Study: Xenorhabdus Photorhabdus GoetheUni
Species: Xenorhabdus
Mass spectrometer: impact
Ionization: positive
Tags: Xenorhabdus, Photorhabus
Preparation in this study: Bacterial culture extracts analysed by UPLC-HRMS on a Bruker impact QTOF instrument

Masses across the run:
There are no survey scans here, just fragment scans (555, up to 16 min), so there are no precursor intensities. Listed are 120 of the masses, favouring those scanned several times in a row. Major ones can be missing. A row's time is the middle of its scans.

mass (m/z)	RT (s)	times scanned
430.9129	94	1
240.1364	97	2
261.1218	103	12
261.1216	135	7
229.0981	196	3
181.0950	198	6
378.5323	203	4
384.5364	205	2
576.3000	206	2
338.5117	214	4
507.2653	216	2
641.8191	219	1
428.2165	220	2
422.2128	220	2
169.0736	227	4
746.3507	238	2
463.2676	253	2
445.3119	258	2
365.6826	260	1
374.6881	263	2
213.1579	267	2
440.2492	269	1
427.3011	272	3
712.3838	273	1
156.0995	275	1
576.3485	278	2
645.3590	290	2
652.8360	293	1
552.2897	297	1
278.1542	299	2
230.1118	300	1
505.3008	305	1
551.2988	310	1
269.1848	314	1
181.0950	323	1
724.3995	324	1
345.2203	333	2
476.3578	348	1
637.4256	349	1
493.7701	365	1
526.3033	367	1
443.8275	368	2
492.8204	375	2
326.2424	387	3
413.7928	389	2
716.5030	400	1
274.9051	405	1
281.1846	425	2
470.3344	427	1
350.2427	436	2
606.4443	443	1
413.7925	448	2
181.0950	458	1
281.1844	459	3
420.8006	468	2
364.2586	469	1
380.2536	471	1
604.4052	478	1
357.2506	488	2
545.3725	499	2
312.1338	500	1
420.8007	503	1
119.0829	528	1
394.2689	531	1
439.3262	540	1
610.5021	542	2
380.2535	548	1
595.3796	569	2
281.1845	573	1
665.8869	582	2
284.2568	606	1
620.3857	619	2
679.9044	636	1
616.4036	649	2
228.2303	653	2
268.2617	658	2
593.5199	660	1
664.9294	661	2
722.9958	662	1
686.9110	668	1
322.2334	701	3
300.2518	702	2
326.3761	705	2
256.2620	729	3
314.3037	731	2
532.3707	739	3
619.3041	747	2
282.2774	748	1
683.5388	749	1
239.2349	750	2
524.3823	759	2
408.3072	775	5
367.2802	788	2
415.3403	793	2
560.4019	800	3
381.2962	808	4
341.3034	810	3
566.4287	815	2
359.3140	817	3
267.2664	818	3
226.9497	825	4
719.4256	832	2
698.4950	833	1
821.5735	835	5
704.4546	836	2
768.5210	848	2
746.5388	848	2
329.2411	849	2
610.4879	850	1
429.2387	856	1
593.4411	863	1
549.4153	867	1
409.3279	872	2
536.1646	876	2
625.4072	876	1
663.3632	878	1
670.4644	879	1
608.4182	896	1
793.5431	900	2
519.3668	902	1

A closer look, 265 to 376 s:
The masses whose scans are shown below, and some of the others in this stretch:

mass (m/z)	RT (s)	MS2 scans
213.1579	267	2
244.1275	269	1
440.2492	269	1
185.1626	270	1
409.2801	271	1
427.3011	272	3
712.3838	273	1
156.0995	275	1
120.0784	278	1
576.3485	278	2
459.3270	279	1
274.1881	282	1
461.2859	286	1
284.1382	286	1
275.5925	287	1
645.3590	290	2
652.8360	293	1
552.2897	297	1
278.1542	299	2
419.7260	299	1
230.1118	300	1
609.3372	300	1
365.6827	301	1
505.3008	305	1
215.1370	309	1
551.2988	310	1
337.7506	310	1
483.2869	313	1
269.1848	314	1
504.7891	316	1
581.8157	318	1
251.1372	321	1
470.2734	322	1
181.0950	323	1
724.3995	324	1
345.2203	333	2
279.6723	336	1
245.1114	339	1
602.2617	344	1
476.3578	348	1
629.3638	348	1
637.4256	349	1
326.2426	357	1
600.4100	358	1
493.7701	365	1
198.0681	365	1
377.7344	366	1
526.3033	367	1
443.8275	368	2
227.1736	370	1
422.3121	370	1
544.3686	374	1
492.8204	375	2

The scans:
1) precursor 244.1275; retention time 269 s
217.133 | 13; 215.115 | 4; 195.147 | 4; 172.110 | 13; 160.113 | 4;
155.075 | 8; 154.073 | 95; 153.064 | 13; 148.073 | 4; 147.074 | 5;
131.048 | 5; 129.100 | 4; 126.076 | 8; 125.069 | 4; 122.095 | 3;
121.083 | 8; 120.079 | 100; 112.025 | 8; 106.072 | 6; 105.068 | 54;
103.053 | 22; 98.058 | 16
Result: Tentative composition C10H18N3O4+. Possibly formed in the source.
Peak assignments:
153.064 = C7H9N2O2+ (loss of C3H9NO2)
147.074 = C5H11N2O3+ (loss of C5H7NO)
131.048 = C9H7O+
129.100 = C6H13N2O+ (loss of C4H5NO3)
120.079 = C8H10N+ (loss of C2H8N2O4)
105.068 = C8H9+ (loss of C2H9N3O4)
103.053 = C8H7+
98.058 = C5H8NO+ (loss of C5H10N2O3)

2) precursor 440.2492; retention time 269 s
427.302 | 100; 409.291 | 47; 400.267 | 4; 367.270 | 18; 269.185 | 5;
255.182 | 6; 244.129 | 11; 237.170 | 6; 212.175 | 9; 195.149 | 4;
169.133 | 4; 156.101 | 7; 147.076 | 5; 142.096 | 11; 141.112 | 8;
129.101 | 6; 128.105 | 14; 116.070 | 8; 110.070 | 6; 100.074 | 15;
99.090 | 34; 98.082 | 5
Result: The ion is C20H34N5O6+. This scan alone may not settle the call. Much of the strong signal is not assigned to this ion.

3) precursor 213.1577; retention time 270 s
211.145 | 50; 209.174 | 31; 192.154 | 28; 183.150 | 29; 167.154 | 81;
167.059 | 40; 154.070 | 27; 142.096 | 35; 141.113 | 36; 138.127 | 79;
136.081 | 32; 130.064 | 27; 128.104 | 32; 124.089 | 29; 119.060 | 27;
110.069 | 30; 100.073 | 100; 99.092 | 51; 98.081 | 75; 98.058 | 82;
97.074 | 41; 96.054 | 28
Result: Tentative composition C11H21N2O2+. This scan alone may not settle the call.
Peak assignments:
167.154 = C10H19N2+ (loss of CH2O2)
138.127 = C9H16N+ (loss of C2H5NO2)
128.104 = C7H14NO+ (loss of C4H7NO)
100.073 = C5H10NO+ (loss of C6H11NO)
99.092 = C5H11N2+ (loss of C6H10O2)
98.058 = C5H8NO+ (loss of C6H13NO)
97.074 = C5H9N2+ (loss of C6H12O2)

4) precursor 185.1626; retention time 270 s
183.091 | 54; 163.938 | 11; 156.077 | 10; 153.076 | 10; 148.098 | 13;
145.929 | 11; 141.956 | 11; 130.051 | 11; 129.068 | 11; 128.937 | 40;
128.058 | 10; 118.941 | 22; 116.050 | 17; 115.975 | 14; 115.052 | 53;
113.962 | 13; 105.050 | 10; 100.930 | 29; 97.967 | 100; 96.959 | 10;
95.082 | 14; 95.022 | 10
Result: Tentative composition C10H21N2O+. This scan alone may not settle the call. Much of the strong signal is not assigned to this ion.

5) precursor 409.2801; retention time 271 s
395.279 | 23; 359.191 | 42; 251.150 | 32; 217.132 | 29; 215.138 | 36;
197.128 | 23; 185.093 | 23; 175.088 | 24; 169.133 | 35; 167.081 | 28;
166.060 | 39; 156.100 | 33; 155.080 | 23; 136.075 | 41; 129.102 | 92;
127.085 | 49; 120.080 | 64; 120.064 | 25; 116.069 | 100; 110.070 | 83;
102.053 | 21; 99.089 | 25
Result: Low-mass fragments fit 120.064 C4H10NO3+, 116.069 C5H10NO2+, 102.053 C4H8NO2+, 99.089 C5H11N2+. Formula candidates: C21H37N4O4+, score 0.09.

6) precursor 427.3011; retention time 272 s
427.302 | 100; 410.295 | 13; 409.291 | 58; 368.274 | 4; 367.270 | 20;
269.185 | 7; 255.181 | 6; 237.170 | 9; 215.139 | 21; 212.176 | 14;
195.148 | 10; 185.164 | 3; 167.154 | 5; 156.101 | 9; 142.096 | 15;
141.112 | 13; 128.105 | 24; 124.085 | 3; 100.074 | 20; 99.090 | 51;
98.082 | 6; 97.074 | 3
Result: Likely leupeptin, CC(=O)NC(CC(C)C)C(=O)NC(CC(C)C)C(=O)NC(C=O)CCCNC(=N)N or a close isomer (C20H38N6O4, [M+H]+).
Peak assignments:
427.302 = C20H39N6O4+ precursor
409.291 = C20H37N6O3+ (loss of H2O)
367.270 = C19H35N4O3+ (loss of CH4N2O)
237.170 = C12H21N4O+ (loss of C8H18N2O3)
195.148 = C11H19N2O+
185.164 = C10H21N2O+
167.154 = C10H19N2+
156.101 = C8H14NO2+
142.096 = C6H12N3O+
141.112 = C6H13N4+
128.105 = C7H14NO+
124.085 = C6H10N3+
100.074 = C5H10NO+
99.090 = C5H11N2+
97.074 = C5H9N2+
Candidates for C20H38N6O4 [M+H]+, with the chance of each:
leupeptin, CC(=O)NC(CC(C)C)C(=O)NC(CC(C)C)C(=O)NC(C=O)CCCNC(=N)N, p=0.24
Acetyl-leucyl-isoleucyl-argininal, CCC(C)C(NC(=O)C(CC(C)C)NC(C)=O)C(=O)NC(C=O)CCCNC(=N)N, p=0.03
other, p=0.73

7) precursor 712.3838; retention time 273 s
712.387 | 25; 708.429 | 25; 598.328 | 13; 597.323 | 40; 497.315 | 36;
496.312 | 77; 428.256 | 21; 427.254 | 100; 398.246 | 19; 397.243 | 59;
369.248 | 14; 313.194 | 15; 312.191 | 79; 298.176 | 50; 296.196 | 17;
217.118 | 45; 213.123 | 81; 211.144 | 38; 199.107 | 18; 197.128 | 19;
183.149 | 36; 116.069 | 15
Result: Likely formula C32H53N7O11 ([M+H]+, ion C32H54N7O11+).
Peak assignments:
712.387 = C32H54N7O11+ precursor
213.123 = C10H17N2O3+
199.107 = C9H15N2O3+
197.128 = C10H17N2O2+
183.149 = C10H19N2O+
116.069 = C5H10NO2+

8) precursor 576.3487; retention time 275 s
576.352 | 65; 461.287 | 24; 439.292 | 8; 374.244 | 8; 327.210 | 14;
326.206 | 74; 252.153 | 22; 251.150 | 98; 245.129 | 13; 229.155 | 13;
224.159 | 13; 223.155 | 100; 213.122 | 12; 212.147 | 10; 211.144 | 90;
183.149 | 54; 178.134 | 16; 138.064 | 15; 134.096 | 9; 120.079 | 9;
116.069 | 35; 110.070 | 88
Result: Likely formula C28H45N7O6 ([M+H]+, ion C28H46N7O6+).
Peak assignments:
576.352 = C28H46N7O6+ precursor
213.122 = C10H17N2O3+
183.149 = C10H19N2O+
138.064 = C6H8N3O+
134.096 = C9H12N+
120.079 = C8H10N+
116.069 = C5H10NO2+
110.070 = C5H8N3+
Candidates for C28H45N7O6 [M+H]+, with the chance of each:
CC(C)CC(NC(=O)C1CCCN1C(=O)C(CC(C)C)NC(=O)C(N)Cc1cnc[nH]1)C(=O)N1CCCC1C(=O)O, p=0.13
CCC(C)C(NC(=O)C1CCCN1C(=O)C(NC(=O)C(N)Cc1cnc[nH]1)C(C)CC)C(=O)N1CCCC1C(=O)O (in silico), p=0.04
CCC(C)C(NC(=O)C(N)Cc1cnc[nH]1)C(=O)N1CCCC1C(=O)NC(CC(C)C)C(=O)N1CCCC1C(=O)O (in silico), p=0.03
other, p=0.80

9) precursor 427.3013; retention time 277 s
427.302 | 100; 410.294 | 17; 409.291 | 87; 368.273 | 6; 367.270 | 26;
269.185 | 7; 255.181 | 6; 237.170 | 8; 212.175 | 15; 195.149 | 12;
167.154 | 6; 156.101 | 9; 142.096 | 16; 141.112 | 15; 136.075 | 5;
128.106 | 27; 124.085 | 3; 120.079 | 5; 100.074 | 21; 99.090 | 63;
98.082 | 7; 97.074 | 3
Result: [M+H]+ of C20H38N6O4. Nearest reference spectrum leupeptin, CC(=O)NC(CC(C)C)C(=O)NC(CC(C)C)C(=O)NC(C=O)CCCN=C(N)N; the fit is partial, so an isomer is as likely.
Peak assignments:
427.302 = C20H39N6O4+ precursor
409.291 = C20H37N6O3+ (loss of H2O)
367.270 = C19H35N4O3+ (loss of CH4N2O)
237.170 = C12H21N4O+ (loss of C8H18N2O3)
195.149 = C11H19N2O+
167.154 = C10H19N2+
156.101 = C8H14NO2+
142.096 = C6H12N3O+
141.112 = C6H13N4+
128.106 = C7H14NO+
100.074 = C5H10NO+
99.090 = C5H11N2+

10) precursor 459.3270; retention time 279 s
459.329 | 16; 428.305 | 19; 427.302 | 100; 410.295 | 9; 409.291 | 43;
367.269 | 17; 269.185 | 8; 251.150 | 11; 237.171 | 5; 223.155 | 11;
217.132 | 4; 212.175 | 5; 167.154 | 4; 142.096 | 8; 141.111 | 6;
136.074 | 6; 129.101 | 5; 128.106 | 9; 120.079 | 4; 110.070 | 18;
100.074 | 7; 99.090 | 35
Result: Precursor loses CH4O to 427.302. Low-mass fragments fit 99.090 C5H11N2+.

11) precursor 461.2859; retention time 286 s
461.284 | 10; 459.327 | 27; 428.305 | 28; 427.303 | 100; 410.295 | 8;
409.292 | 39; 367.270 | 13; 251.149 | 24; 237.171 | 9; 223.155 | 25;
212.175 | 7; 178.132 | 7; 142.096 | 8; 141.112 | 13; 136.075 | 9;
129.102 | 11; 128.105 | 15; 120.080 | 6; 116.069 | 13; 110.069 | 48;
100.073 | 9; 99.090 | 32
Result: Low-mass fragments fit 116.069 C5H10NO2+, 99.090 C5H11N2+.

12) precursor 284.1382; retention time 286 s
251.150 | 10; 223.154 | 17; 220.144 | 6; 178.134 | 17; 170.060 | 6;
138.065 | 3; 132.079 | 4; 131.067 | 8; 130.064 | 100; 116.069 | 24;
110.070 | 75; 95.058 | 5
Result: Likely cyclo(L-Trp-L-Pro), O=C1NC(Cc2c[nH]c3ccccc23)C(=O)N2CCCC12 or a close isomer (C16H17N3O2, [M+H]+). Class: Carboxylic acids and derivatives.
Peak assignments:
170.060 = C11H8NO+ (loss of C5H10N2O)
132.079 = C9H10N+ (loss of C7H8N2O2)
130.064 = C9H8N+ (loss of C7H10N2O2)
116.069 = C5H10NO2+ (loss of C11H8N2)
110.070 = C5H8N3+ (loss of C11H10O2)
95.058 = C5H7N2+ (loss of C11H11NO2)

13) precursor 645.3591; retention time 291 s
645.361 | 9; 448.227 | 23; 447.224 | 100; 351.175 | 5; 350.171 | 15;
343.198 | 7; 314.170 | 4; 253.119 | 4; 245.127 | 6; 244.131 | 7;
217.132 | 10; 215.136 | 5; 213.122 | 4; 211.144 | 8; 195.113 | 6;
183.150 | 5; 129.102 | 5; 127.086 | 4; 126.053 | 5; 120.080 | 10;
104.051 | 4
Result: Likely formula C32H48N6O8 ([M+H]+, ion C32H49N6O8+). Class: Polypeptides.
Peak assignments:
645.361 = C32H49N6O8+ precursor
447.224 = C22H31N4O6+ (loss of C10H18N2O2)
245.127 = C14H17N2O2+
244.131 = C15H18NO2+
217.132 = C13H17N2O+
215.136 = C10H19N2O3+
213.122 = C10H17N2O3+
129.102 = C6H13N2O+
126.053 = C6H8NO2+
120.080 = C8H10N+
Candidates for C32H48N6O8 [M+H]+, with the chance of each:
CC(C)C(N)C(=O)NC(C(=O)N1CCCC1C(=O)N1CCCC1C(=O)NC(Cc1ccccc1)C(=O)NC(CO)C(=O)O)C(C)C (in silico), p=0.09
CCC(N)C(=O)NC(C(=O)N1CCCC1C(=O)N1CCCC1C(=O)NC(Cc1ccccc1)C(=O)NC(CO)C(=O)O)C(C)CC (in silico), p=0.05
other, p=0.86

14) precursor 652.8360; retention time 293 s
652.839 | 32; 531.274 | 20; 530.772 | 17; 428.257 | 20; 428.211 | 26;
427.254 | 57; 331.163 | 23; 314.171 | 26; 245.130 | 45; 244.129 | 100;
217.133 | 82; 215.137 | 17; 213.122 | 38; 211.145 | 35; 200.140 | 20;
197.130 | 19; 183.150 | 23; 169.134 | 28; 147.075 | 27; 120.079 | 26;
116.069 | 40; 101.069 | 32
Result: Low-mass fragments fit 169.134 C9H17N2O+, 116.069 C5H10NO2+, 101.069 C4H9N2O+.

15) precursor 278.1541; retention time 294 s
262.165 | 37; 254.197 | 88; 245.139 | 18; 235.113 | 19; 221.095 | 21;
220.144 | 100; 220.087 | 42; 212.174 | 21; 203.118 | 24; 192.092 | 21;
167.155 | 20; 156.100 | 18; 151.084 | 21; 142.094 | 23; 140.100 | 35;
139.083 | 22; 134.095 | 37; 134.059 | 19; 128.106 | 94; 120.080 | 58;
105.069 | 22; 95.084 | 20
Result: Unknown.

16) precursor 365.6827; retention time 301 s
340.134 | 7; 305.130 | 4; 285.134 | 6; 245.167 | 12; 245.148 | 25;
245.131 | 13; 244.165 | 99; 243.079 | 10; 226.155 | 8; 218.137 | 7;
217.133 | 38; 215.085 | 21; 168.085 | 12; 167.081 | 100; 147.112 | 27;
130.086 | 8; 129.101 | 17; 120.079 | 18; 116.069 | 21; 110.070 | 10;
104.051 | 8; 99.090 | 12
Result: Low-mass fragments fit 116.069 C5H10NO2+, 99.090 C5H11N2+.

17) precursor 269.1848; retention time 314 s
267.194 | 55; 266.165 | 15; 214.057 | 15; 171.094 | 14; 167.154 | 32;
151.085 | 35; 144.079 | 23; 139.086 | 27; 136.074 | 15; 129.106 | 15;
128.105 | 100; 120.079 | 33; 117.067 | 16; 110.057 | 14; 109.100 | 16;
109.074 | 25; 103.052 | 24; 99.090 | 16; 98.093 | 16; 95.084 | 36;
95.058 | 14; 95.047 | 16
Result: Low-mass fragments fit 167.154 C10H19N2+, 99.090 C5H11N2+.

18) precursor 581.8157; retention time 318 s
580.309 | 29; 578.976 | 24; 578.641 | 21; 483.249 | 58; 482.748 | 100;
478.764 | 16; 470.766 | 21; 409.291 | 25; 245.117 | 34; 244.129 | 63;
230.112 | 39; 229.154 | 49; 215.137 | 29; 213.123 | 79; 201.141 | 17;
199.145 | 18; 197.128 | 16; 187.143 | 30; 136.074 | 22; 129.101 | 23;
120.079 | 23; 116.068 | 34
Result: Low-mass fragments fit 116.068 C5H10NO2+.

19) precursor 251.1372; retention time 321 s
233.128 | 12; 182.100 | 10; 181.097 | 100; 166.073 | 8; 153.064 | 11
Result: Tentative composition C13H19N2O3+.
Peak assignments:
233.128 = C13H17N2O2+ (loss of H2O)
181.097 = C9H13N2O2+ (loss of C4H6O)
153.064 = C7H9N2O2+ (loss of C6H10O)
Candidates for C13H18N2O3 [M+H]+, with the chance of each:
methyl 3-amino-4-(butanoylamino)-5-methylbenzoate, CCCC(=O)Nc1c(C)cc(C(=O)OC)cc1N, p=0.16
other, p=0.84

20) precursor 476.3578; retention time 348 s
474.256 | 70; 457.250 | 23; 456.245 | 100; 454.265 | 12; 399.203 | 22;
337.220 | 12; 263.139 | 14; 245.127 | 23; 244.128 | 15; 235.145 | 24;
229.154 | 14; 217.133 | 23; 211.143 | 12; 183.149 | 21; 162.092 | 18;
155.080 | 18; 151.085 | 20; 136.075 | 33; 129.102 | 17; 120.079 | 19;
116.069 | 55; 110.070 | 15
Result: Low-mass fragments fit 116.069 C5H10NO2+.

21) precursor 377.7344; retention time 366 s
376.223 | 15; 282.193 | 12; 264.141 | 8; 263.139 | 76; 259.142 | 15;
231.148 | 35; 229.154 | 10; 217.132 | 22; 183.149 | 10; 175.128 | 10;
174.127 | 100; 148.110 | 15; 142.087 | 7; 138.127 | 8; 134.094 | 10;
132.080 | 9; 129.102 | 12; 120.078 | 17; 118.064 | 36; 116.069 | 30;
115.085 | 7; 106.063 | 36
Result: Low-mass fragments fit 116.069 C5H10NO2+, 115.085 C5H11N2O+.

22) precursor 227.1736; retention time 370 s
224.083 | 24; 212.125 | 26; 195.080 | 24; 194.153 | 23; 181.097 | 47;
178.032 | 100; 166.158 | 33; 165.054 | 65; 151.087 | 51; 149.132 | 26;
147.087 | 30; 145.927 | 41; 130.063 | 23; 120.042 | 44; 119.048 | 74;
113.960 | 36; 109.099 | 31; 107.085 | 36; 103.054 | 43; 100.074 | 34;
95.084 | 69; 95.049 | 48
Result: Low-mass fragments fit 166.158 C11H20N+, 149.132 C11H17+.

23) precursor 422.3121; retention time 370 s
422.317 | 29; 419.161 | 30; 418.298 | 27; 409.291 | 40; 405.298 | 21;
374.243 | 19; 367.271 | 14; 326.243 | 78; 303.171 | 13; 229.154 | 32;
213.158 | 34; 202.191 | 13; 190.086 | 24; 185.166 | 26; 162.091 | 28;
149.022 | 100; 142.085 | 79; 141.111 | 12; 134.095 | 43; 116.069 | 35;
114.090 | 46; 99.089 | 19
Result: Low-mass fragments fit 116.069 C5H10NO2+, 99.089 C5H11N2+.

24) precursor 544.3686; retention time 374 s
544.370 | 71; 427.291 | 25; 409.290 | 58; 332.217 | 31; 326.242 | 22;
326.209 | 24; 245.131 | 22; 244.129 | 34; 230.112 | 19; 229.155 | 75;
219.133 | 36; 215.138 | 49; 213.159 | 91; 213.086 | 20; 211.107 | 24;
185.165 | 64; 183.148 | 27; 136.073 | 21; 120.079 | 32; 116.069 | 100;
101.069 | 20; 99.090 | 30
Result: Low-mass fragments fit 116.069 C5H10NO2+, 101.069 C4H9N2O+, 99.090 C5H11N2+.

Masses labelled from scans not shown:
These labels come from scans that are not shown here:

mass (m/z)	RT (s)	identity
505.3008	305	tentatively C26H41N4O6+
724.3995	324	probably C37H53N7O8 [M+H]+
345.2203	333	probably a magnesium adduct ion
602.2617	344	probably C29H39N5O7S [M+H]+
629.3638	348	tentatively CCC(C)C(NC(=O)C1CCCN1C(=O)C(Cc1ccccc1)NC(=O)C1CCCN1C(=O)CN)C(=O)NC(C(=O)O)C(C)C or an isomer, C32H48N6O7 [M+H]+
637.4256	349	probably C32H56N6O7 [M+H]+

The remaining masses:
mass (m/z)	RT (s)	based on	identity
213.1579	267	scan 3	tentatively C11H21N2O2+
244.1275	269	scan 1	tentatively C10H18N3O4+
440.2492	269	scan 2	probably C20H34N5O6+ (the spectrum may be mixed)
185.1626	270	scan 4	tentatively C10H21N2O+ (the spectrum may be mixed)
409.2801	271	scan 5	no label
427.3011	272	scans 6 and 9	likely leupeptin or an isomer, C20H38N6O4 [M+H]+
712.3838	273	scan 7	probably C32H53N7O11 [M+H]+
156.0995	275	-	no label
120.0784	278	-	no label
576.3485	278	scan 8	probably C28H45N7O6 [M+H]+
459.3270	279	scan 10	no label
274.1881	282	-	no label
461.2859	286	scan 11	no label
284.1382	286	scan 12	likely cyclo(L-Trp-L-Pro) or an isomer, C16H17N3O2 [M+H]+
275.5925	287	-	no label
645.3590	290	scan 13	probably C32H48N6O8 [M+H]+
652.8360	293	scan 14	no label
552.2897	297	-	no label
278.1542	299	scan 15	no label
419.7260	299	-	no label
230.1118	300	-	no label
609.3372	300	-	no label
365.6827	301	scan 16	no label
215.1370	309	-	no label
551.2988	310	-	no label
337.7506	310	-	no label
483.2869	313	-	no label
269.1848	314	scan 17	no label
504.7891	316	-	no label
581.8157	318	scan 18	no label
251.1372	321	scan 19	tentatively C13H19N2O3+
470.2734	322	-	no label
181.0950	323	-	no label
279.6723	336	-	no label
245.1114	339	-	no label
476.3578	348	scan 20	no label
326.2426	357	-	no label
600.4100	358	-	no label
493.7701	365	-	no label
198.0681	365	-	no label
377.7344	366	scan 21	no label
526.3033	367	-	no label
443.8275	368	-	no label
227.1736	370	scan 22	no label
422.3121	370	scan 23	no label
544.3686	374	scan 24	no label
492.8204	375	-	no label